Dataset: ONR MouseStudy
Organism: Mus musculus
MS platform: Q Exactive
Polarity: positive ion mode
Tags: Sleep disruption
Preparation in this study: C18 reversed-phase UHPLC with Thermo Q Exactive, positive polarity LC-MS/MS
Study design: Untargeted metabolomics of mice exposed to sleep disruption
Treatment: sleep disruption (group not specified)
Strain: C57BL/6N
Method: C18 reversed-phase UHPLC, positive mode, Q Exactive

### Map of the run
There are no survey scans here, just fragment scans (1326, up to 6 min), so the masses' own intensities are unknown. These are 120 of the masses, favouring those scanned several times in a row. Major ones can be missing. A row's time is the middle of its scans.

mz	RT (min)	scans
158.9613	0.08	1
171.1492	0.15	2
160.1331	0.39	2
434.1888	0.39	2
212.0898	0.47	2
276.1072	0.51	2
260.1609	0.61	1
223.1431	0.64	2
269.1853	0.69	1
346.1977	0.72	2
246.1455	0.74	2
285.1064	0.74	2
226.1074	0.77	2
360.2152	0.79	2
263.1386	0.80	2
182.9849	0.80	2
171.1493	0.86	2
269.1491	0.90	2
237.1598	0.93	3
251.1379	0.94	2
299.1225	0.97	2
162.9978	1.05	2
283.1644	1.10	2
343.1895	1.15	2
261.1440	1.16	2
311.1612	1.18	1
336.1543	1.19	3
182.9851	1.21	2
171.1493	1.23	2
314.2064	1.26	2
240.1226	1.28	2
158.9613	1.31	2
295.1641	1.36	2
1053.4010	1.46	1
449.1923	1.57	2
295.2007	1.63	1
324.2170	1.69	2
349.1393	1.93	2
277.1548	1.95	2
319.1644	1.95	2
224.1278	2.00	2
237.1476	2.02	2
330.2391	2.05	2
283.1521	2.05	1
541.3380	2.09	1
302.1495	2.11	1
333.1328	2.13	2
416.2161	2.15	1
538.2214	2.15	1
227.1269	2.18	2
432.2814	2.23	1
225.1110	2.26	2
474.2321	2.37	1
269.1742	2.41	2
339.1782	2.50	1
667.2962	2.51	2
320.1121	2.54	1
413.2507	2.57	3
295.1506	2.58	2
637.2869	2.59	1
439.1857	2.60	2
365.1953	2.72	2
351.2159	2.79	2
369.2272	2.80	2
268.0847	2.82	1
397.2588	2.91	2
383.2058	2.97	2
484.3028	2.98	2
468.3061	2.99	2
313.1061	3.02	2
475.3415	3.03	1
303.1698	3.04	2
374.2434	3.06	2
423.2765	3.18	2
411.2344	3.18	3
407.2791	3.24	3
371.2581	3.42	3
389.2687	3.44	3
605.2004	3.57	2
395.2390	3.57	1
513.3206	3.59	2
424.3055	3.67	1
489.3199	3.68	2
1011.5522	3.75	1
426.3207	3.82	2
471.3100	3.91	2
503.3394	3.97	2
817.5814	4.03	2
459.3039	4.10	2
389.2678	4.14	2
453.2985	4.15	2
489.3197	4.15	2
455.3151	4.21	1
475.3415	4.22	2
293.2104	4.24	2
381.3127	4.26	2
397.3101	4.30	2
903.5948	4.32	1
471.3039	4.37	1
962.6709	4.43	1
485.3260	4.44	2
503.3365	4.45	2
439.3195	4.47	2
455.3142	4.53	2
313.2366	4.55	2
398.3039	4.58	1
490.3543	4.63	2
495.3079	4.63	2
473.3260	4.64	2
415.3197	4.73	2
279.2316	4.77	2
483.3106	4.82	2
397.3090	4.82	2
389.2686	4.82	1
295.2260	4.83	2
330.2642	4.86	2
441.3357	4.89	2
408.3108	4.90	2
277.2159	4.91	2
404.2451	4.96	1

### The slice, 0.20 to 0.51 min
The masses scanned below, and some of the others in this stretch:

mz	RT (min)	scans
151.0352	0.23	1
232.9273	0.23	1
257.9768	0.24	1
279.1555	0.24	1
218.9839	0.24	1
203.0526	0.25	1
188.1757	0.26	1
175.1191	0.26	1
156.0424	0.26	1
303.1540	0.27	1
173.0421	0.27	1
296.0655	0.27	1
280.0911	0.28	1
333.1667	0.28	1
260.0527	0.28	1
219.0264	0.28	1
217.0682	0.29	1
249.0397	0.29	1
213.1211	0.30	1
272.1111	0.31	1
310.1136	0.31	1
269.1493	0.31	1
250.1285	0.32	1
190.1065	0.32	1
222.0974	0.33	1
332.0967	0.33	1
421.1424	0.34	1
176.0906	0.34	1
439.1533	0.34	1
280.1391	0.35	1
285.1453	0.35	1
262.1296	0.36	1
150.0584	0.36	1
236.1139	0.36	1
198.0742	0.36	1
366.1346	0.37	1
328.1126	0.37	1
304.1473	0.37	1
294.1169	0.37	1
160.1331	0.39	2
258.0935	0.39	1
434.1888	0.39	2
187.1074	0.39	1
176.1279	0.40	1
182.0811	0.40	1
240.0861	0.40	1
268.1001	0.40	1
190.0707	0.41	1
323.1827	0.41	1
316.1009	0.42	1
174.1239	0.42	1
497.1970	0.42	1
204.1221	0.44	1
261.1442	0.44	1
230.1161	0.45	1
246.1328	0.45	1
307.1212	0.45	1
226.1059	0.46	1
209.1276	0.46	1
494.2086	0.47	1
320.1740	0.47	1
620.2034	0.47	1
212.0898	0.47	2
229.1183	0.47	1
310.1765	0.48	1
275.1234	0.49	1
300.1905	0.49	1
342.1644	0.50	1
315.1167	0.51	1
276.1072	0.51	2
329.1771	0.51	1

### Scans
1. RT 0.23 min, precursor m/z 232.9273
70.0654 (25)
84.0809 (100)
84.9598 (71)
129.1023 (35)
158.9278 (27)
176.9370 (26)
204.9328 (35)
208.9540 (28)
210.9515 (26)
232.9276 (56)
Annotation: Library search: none. No confident formula. Mass differences fit CO to 204.9328, C2H2O3 to 158.9278.

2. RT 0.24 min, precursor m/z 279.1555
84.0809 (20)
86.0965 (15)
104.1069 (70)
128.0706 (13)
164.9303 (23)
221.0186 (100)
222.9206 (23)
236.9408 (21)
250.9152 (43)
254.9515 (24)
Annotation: Composition C11H23N2O6+; not identified further. A better scan would help confirm this. Much of the strong signal is not assigned to this ion.

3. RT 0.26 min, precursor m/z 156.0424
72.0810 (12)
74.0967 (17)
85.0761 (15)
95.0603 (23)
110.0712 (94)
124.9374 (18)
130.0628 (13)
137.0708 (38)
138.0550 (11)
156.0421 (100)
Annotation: Best ion formula, uncertain: C3H11NO4P+. This spectrum alone may not be enough to confirm it. Much of the strong signal is not assigned to this ion.

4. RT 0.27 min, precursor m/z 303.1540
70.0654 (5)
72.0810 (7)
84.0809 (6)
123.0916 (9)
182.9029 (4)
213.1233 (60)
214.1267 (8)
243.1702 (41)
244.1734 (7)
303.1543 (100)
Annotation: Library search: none. Formula candidates: C13H23N2O6+, score 0.71. The first would be C13H22N2O6 as [M+H]+. Assuming C13H23N2O6+: fragment formulas: 213.1233 C10H17N2O3+, 123.0916 C7H11N2+, 84.0809 C5H10N+, 72.0810 C4H10N+, 70.0654 C4H8N+. Mass differences fit C6H12O6 to 123.0916.

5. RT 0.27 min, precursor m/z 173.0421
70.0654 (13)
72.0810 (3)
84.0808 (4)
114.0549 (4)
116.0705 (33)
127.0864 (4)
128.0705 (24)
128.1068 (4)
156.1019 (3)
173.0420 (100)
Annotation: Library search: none. No confident formula.

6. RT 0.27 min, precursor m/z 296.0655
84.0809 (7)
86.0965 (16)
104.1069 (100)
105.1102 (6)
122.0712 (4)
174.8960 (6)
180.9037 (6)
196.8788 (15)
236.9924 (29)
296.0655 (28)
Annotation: [M+K]+ of C8H20NO6P; best candidate, uncertain: Glycero-3-phosphocholine, C[N+](C)(C)CCOP(=O)([O-])OCC(O)CO. A better scan would help confirm this. (p = 0.54).
Peaks:
  84.0809 = C5H10N+
  86.0965 = C5H12N+
  104.1069 = C5H14NO+
  236.9924 = C5H11KO6P+
  296.0655 = C8H20KNO6P+ (precursor)
Ranked candidates for C8H20NO6P [M+K]+:
  Glycero-3-phosphocholine, C[N+](C)(C)CCOP(=O)([O-])OCC(O)CO 0.54
  not listed 0.46

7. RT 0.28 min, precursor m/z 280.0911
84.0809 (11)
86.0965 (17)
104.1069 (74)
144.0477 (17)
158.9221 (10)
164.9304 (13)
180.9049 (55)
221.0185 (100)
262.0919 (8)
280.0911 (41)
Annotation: Elutes with scan 6, and the two masses fit one molecule, C8H20NO6P, as [M+K]+ there and [M+Na]+ here. [M+Na]+ of C8H20NO6P; best candidate, uncertain: Glycero-3-phosphocholine, C[N+](C)(C)CCOP(=O)([O-])OCC(O)CO. (p = 0.56). Class: Glycerophospholipids.
Peaks:
  84.0809 = C5H10N+
  86.0965 = C5H12N+
  104.1069 = C5H14NO+
  221.0185 = C5H11NaO6P+
  280.0911 = C8H20NNaO6P+ (precursor)
Ranked candidates for C8H20NO6P [M+Na]+:
  Glycero-3-phosphocholine, C[N+](C)(C)CCOP(=O)([O-])OCC(O)CO 0.56
  beta-glycerylphosphocholine, C[N+](C)(C)CCOP(=O)([O-])OC(CO)CO 0.04
  not listed 0.40

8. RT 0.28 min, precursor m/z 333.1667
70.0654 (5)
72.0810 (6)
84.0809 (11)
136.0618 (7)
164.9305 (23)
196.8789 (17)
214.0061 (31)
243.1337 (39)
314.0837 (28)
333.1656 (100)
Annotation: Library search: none. No confident formula. Low-mass fragments fit 136.0618 C5H6N5+, 84.0809 C5H10N+, 72.0810 C4H10N+, 70.0654 C4H8N+.

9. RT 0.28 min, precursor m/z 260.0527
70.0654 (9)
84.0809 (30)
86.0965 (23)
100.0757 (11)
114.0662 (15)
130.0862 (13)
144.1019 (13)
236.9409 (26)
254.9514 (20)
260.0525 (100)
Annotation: [M+K]+ of C8H15NO6; a weak lead is N-acetylglucosamine, CC(=O)NC1C(O)OC(CO)C(O)C1O or something close to it. Another ion of the same compound would help confirm this. (p = 0.69).
Peaks:
  70.0654 = C4H8N+
  84.0809 = C5H10N+
  86.0965 = C5H12N+
  100.0757 = C5H10NO+
  130.0862 = C6H12NO2+
  260.0525 = C8H15KNO6+ (precursor)

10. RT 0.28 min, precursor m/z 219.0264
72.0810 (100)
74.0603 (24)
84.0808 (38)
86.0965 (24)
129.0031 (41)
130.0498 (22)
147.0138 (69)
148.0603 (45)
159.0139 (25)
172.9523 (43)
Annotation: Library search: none. No confident formula. Low-mass fragments fit 130.0498 C5H8NO3+, 74.0603 C3H8NO+.

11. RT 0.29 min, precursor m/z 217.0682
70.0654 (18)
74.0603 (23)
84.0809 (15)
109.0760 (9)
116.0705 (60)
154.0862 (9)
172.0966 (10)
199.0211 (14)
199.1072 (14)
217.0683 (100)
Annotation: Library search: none. No confident formula. Low-mass fragments fit 109.0760 C6H9N2+, 74.0603 C3H8NO+, 70.0654 C4H8N+.

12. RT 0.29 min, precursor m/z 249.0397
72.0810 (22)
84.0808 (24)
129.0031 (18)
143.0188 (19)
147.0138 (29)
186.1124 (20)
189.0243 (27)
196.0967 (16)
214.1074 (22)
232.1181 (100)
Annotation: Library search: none. No confident formula. Low-mass fragments fit 72.0810 C4H10N+.

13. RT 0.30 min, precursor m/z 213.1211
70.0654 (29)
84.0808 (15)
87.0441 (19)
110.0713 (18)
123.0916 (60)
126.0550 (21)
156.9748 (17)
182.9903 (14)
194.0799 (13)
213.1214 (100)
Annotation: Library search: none. No confident formula. Low-mass fragments fit 87.0441 C4H7O2+, 84.0808 C5H10N+, 70.0654 C4H8N+.

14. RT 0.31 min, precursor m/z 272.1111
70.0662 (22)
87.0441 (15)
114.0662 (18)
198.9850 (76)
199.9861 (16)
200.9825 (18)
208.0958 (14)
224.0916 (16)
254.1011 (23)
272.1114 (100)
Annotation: Composition C10H19NNaO6+; not identified further. A better scan would help confirm this.

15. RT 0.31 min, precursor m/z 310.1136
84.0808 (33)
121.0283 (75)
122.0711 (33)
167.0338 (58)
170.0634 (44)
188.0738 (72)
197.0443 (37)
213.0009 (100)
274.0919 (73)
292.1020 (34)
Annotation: Composition C11H20NO9+; not identified further. (p = 1.00).
Peaks:
  84.0808 = C5H10N+
  121.0283 = C7H5O2+
  167.0338 = C8H7O4+
  197.0443 = C9H9O5+
  274.0919 = C11H16NO7+
  292.1020 = C11H18NO8+

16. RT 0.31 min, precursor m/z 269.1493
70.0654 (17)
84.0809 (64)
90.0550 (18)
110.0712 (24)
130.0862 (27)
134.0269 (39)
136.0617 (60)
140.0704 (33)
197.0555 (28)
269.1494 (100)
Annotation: Best ion formula, uncertain: C13H21N2O4+. This spectrum alone may not be enough to confirm it. (p = 0.53).
Peaks:
  70.0654 = C4H8N+
  84.0809 = C5H10N+
  90.0550 = C3H8NO2+
  130.0862 = C6H12NO2+
  140.0704 = C7H10NO2+
  197.0555 = C8H9N2O4+
  269.1494 = C13H21N2O4+ (precursor)

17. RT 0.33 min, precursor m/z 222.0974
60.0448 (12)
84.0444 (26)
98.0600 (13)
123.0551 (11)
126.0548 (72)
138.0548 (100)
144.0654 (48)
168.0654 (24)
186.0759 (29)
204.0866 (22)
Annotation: Comes out with scan 9, and together they fit one molecule, C8H15NO6, as [M+K]+ there and [M+H]+ here. Neutral formula C8H15NO6 ([M+H]+); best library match N-acetylglucosamine, SMILES CC(=O)NC1C(O)OC(CO)C(O)C1O. The spectrum does not separate it from N-Acetyl-D-Mannosamine (CC(=O)NC(C=O)C(O)C(O)C(O)CO).
Peaks:
  60.0448 = C2H6NO+
  84.0444 = C4H6NO+
  98.0600 = C5H8NO+
  126.0548 = C6H8NO2+
  138.0548 = C7H8NO2+
  144.0654 = C6H10NO3+
  168.0654 = C8H10NO3+
  186.0759 = C8H12NO4+
  204.0866 = C8H14NO5+

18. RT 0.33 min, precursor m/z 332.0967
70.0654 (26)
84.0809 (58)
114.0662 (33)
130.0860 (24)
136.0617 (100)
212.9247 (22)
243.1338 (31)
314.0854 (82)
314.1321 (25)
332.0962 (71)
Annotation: Best ion formula, uncertain: C11H19NNaO9+. A better scan would help confirm this.

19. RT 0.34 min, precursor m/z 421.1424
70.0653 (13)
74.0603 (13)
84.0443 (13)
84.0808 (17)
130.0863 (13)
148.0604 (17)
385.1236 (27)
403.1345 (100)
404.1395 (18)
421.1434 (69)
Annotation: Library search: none. No confident formula. Low-mass fragments fit 130.0863 C6H12NO2+, 84.0808 C5H10N+, 84.0443 C4H6NO+, 74.0603 C3H8NO+, 70.0653 C4H8N+.

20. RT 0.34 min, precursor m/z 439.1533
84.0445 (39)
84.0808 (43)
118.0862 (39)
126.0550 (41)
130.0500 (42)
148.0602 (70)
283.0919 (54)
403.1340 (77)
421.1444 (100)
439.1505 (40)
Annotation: Best ion formula, uncertain: C16H27N2O12+. (p = 0.50).
Peaks:
  84.0445 = C4H6NO+
  84.0808 = C5H10N+
  118.0862 = C5H12NO2+
  126.0550 = C6H8NO2+
  130.0500 = C5H8NO3+
  148.0602 = C5H10NO4+
  403.1340 = C16H23N2O10+
  421.1444 = C16H25N2O11+
  439.1505 = C16H27N2O12+ (precursor)

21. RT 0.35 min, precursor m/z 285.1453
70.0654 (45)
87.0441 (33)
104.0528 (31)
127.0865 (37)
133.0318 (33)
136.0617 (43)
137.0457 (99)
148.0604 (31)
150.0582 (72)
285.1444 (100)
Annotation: Best ion formula, uncertain: C13H21N2O5+. A better scan would help confirm this. (p = 0.62).
Peaks:
  70.0654 = C4H8N+
  87.0441 = C4H7O2+
  127.0865 = C6H11N2O+
  148.0604 = C5H10NO4+
  285.1444 = C13H21N2O5+ (precursor)

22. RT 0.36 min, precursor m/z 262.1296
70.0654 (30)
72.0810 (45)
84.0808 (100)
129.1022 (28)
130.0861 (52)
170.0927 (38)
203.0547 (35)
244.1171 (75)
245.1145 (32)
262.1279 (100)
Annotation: Best ion formula, uncertain: C11H20NO6+. (p = 0.77).
Peaks:
  70.0654 = C4H8N+
  72.0810 = C4H10N+
  84.0808 = C5H10N+
  130.0861 = C6H12NO2+
  203.0547 = C8H11O6+
  244.1171 = C11H18NO5+
  262.1279 = C11H20NO6+ (precursor)

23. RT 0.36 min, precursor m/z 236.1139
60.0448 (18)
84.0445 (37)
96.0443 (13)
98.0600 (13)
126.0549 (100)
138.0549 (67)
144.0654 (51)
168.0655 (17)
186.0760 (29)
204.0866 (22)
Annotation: [M+H]+ of C9H17NO6; a weak lead is Methyl 2-acetamido-2-deoxy-glucopyranoside, COC1OC(CO)C(O)C(O)C1NC(C)=O or something close to it. (p = 0.67).
Peaks:
  60.0448 = C2H6NO+
  84.0445 = C4H6NO+
  96.0443 = C5H6NO+
  98.0600 = C5H8NO+
  126.0549 = C6H8NO2+
  138.0549 = C7H8NO2+
  144.0654 = C6H10NO3+
  168.0655 = C8H10NO3+
  186.0760 = C8H12NO4+
  204.0866 = C8H14NO5+
Ranked candidates for C9H17NO6 [M+H]+:
  Methyl 2-acetamido-2-deoxy-glucopyranoside, COC1OC(CO)C(O)C(O)C1NC(C)=O 0.20
  COC1C(O)C(CO)OC(O)C1NC(C)=O 0.03
  not listed 0.77

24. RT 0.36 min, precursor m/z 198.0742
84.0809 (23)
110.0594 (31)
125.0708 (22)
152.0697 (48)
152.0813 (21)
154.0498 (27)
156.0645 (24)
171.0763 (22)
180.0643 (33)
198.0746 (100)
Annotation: Composition C7H13NNaO4+; not identified further. Another ion of the same compound would help confirm this.

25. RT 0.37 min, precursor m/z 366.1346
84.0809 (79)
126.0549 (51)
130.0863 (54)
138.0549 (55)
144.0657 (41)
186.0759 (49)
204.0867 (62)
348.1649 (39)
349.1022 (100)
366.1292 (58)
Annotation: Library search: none. No confident formula. Low-mass fragments fit 144.0657 C6H10NO3+, 138.0549 C7H8NO2+, 130.0863 C6H12NO2+, 126.0549 C6H8NO2+, 84.0809 C5H10N+.

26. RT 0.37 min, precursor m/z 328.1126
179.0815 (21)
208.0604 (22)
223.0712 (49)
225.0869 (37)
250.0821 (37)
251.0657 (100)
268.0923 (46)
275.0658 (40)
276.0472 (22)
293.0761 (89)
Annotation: Reads as metal adduct ion. (p = 0.56)

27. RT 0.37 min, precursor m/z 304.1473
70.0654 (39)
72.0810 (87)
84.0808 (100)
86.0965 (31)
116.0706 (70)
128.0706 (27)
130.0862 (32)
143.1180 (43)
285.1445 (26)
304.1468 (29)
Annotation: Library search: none. Formula candidates: C17H23NO2P+, score 0.39. Low-mass fragments fit 143.1180 C7H15N2O+, 130.0862 C6H12NO2+, 116.0706 C5H10NO2+, 86.0965 C5H12N+, 84.0808 C5H10N+, 72.0810 C4H10N+, 70.0654 C4H8N+.

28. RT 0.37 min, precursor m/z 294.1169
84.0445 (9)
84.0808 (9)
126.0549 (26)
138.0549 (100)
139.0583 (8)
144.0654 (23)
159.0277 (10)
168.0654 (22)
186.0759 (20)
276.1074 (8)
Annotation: [M+H]+ of C11H19NO8; best candidate, uncertain: N-Acetylmuramic Acid, CC(=O)NC1C(O)OC(CO)C(O)C1OC(C)C(=O)O. (p = 0.61). Class: Organooxygen compounds.
Peaks:
  84.0445 = C4H6NO+
  84.0808 = C5H10N+
  126.0549 = C6H8NO2+
  138.0549 = C7H8NO2+
  144.0654 = C6H10NO3+
  168.0654 = C8H10NO3+
  186.0759 = C8H12NO4+
  276.1074 = C11H18NO7+
Ranked candidates for C11H19NO8 [M+H]+:
  N-Acetylmuramic Acid, CC(=O)NC1C(O)OC(CO)C(O)C1OC(C)C(=O)O 0.68
  not listed 0.32

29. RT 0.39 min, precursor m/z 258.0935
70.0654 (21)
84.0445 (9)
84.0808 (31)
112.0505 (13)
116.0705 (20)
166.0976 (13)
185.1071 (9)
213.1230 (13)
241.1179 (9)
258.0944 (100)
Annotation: Best ion formula, uncertain: C9H17NNaO6+. Another ion of the same compound would help confirm this. (p = 0.82).
Peaks:
  70.0654 = C4H8N+
  84.0445 = C4H6NO+
  84.0808 = C5H10N+
  116.0705 = C5H10NO2+
  258.0944 = C9H17NNaO6+ (precursor)

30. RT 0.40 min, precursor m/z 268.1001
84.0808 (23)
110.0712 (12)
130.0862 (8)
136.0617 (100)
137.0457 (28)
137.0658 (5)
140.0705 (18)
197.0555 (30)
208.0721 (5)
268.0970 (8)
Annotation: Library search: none. No confident formula. Low-mass fragments fit 130.0862 C6H12NO2+, 110.0712 C5H8N3+, 84.0808 C5H10N+.

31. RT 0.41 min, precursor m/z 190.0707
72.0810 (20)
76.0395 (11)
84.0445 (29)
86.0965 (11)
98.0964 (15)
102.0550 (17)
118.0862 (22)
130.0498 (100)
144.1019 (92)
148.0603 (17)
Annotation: [M+H]+ of C7H11NO5; a weak lead is N-acetyl-dl-glutamic acid, CC(=O)NC(CCC(=O)O)C(=O)O or something close to it. (p = 0.59).
Peaks:
  72.0810 = C4H10N+
  76.0395 = C2H6NO2+
  84.0445 = C4H6NO+
  102.0550 = C4H8NO2+
  118.0862 = C5H12NO2+
  130.0498 = C5H8NO3+
  148.0603 = C5H10NO4+
Ranked candidates for C7H11NO5 [M+H]+:
  N-acetyl-dl-glutamic acid, CC(=O)NC(CCC(=O)O)C(=O)O 0.45
  not listed 0.55

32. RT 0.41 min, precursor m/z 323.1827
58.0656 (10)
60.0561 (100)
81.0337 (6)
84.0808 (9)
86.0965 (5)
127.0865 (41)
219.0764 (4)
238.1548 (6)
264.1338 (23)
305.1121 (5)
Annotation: Best ion formula, uncertain: C14H23N6O3+. (p = 0.58).
Peaks:
  58.0656 = C3H8N+
  81.0337 = C5H5O+
  84.0808 = C5H10N+
  86.0965 = C5H12N+
  127.0865 = C6H11N2O+
  219.0764 = C11H11N2O3+
  238.1548 = C12H20N3O2+
  264.1338 = C13H18N3O3+

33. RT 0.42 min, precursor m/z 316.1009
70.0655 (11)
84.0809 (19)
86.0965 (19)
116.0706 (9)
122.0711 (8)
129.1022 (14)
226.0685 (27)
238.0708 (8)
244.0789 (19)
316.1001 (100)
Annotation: Likely formula C11H19NO8 ([M+Na]+, ion C11H19NNaO8+). (p = 0.74).
Peaks:
  70.0655 = C4H8N+
  84.0809 = C5H10N+
  86.0965 = C5H12N+
  116.0706 = C5H10NO2+
  226.0685 = C8H13NNaO5+
  238.0708 = C11H12NO5+
  244.0789 = C8H15NNaO6+
  316.1001 = C11H19NNaO8+ (precursor)
Ranked candidates for C11H19NO8 [M+Na]+:
  N-Acetylmuramic Acid, CC(=O)NC1C(O)OC(CO)C(O)C1OC(C)C(=O)O 0.18
  CC(=O)N(C(=O)C(C)O)C1C(O)OC(CO)C(O)C1O (in silico) 0.03
  not listed 0.79

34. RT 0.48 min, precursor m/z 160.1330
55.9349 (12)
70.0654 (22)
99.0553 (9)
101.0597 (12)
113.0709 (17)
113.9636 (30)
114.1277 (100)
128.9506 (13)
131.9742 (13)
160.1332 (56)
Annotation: Composition C8H18NO2+; not identified further. A better scan would help confirm this. (p = 0.98).
Peaks:
  70.0654 = C4H8N+
  101.0597 = C5H9O2+
  114.1277 = C7H16N+
  160.1332 = C8H18NO2+ (precursor)

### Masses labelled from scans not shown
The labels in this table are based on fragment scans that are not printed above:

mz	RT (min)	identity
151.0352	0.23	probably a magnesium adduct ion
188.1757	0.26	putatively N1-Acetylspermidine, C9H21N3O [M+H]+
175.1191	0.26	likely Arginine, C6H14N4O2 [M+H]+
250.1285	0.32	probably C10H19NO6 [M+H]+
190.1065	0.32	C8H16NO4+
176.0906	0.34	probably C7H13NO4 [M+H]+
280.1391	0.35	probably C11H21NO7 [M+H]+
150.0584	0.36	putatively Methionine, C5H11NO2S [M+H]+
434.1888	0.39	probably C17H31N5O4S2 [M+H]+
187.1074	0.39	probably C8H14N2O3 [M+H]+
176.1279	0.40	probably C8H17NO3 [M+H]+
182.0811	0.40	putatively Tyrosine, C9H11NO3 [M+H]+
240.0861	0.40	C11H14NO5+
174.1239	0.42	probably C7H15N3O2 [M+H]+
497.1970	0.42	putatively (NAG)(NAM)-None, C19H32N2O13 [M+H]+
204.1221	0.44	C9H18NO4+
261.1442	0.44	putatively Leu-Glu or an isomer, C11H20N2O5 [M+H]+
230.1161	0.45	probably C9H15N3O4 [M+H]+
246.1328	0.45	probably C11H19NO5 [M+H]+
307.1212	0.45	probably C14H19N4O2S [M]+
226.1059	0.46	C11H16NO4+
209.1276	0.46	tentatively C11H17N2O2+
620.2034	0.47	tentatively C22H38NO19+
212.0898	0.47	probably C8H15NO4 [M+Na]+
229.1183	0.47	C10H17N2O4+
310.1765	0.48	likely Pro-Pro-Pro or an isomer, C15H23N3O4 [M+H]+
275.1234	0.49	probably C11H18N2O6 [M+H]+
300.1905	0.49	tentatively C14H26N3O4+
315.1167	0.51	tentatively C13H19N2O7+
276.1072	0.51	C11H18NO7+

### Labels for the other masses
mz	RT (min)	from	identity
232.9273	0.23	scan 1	no label
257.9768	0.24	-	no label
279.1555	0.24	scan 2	probably C11H23N2O6+ (the spectrum may be mixed)
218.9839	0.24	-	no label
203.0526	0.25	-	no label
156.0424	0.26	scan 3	tentatively C3H11NO4P+ (the spectrum may be mixed)
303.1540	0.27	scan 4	no label
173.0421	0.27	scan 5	no label
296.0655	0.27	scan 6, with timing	probably [M+K]+ of the molecule that gives 280.0911 (tentatively Glycero-3-phosphocholine)
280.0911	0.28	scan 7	tentatively Glycero-3-phosphocholine, C8H20NO6P [M+Na]+
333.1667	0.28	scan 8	no label
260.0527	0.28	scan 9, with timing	probably [M+K]+ of the molecule that gives 222.0974 (putatively N-acetylglucosamine or an isomer)
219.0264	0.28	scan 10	no label
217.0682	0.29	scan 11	no label
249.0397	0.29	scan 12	no label
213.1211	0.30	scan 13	no label
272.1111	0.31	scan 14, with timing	probably [M+Na]+ of the molecule that gives 250.1285 (C10H19NO6)
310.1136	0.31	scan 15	C11H20NO9+
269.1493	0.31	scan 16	tentatively C13H21N2O4+
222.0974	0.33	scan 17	putatively N-acetylglucosamine or an isomer, C8H15NO6 [M+H]+
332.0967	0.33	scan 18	tentatively C11H19NNaO9+
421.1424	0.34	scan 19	no label
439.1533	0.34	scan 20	tentatively C16H27N2O12+
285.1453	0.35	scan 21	tentatively C13H21N2O5+
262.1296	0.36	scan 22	tentatively C11H20NO6+
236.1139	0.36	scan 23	tentatively Methyl 2-acetamido-2-deoxy-glucopyranoside or an isomer, C9H17NO6 [M+H]+
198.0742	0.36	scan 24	probably C7H13NNaO4+
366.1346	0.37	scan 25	no label
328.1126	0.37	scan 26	probably a metal adduct ion
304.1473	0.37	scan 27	no label
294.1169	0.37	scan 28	tentatively N-Acetylmuramic Acid, C11H19NO8 [M+H]+
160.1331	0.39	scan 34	probably C8H18NO2+
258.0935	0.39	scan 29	tentatively C9H17NNaO6+
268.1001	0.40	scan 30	no label
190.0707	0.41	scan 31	tentatively N-acetyl-dl-glutamic acid or an isomer, C7H11NO5 [M+H]+
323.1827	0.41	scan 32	tentatively C14H23N6O3+
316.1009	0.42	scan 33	probably C11H19NO8 [M+Na]+
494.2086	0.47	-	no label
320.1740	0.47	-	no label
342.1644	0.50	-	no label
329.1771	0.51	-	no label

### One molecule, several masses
- At 0.28 min, 2 masses probably come from one molecule, tentatively Glycero-3-phosphocholine (C8H20NO6P): 280.0911 [M+Na]+ and 296.0655 [M+K]+.
- At 0.32 min, 2 masses probably come from one molecule, C10H19NO6: 250.1285 [M+H]+ and 272.1111 [M+Na]+.
- At 0.33 min, 2 masses probably come from one molecule, putatively N-acetylglucosamine or an isomer (C8H15NO6): 222.0974 [M+H]+ and 260.0527 [M+K]+.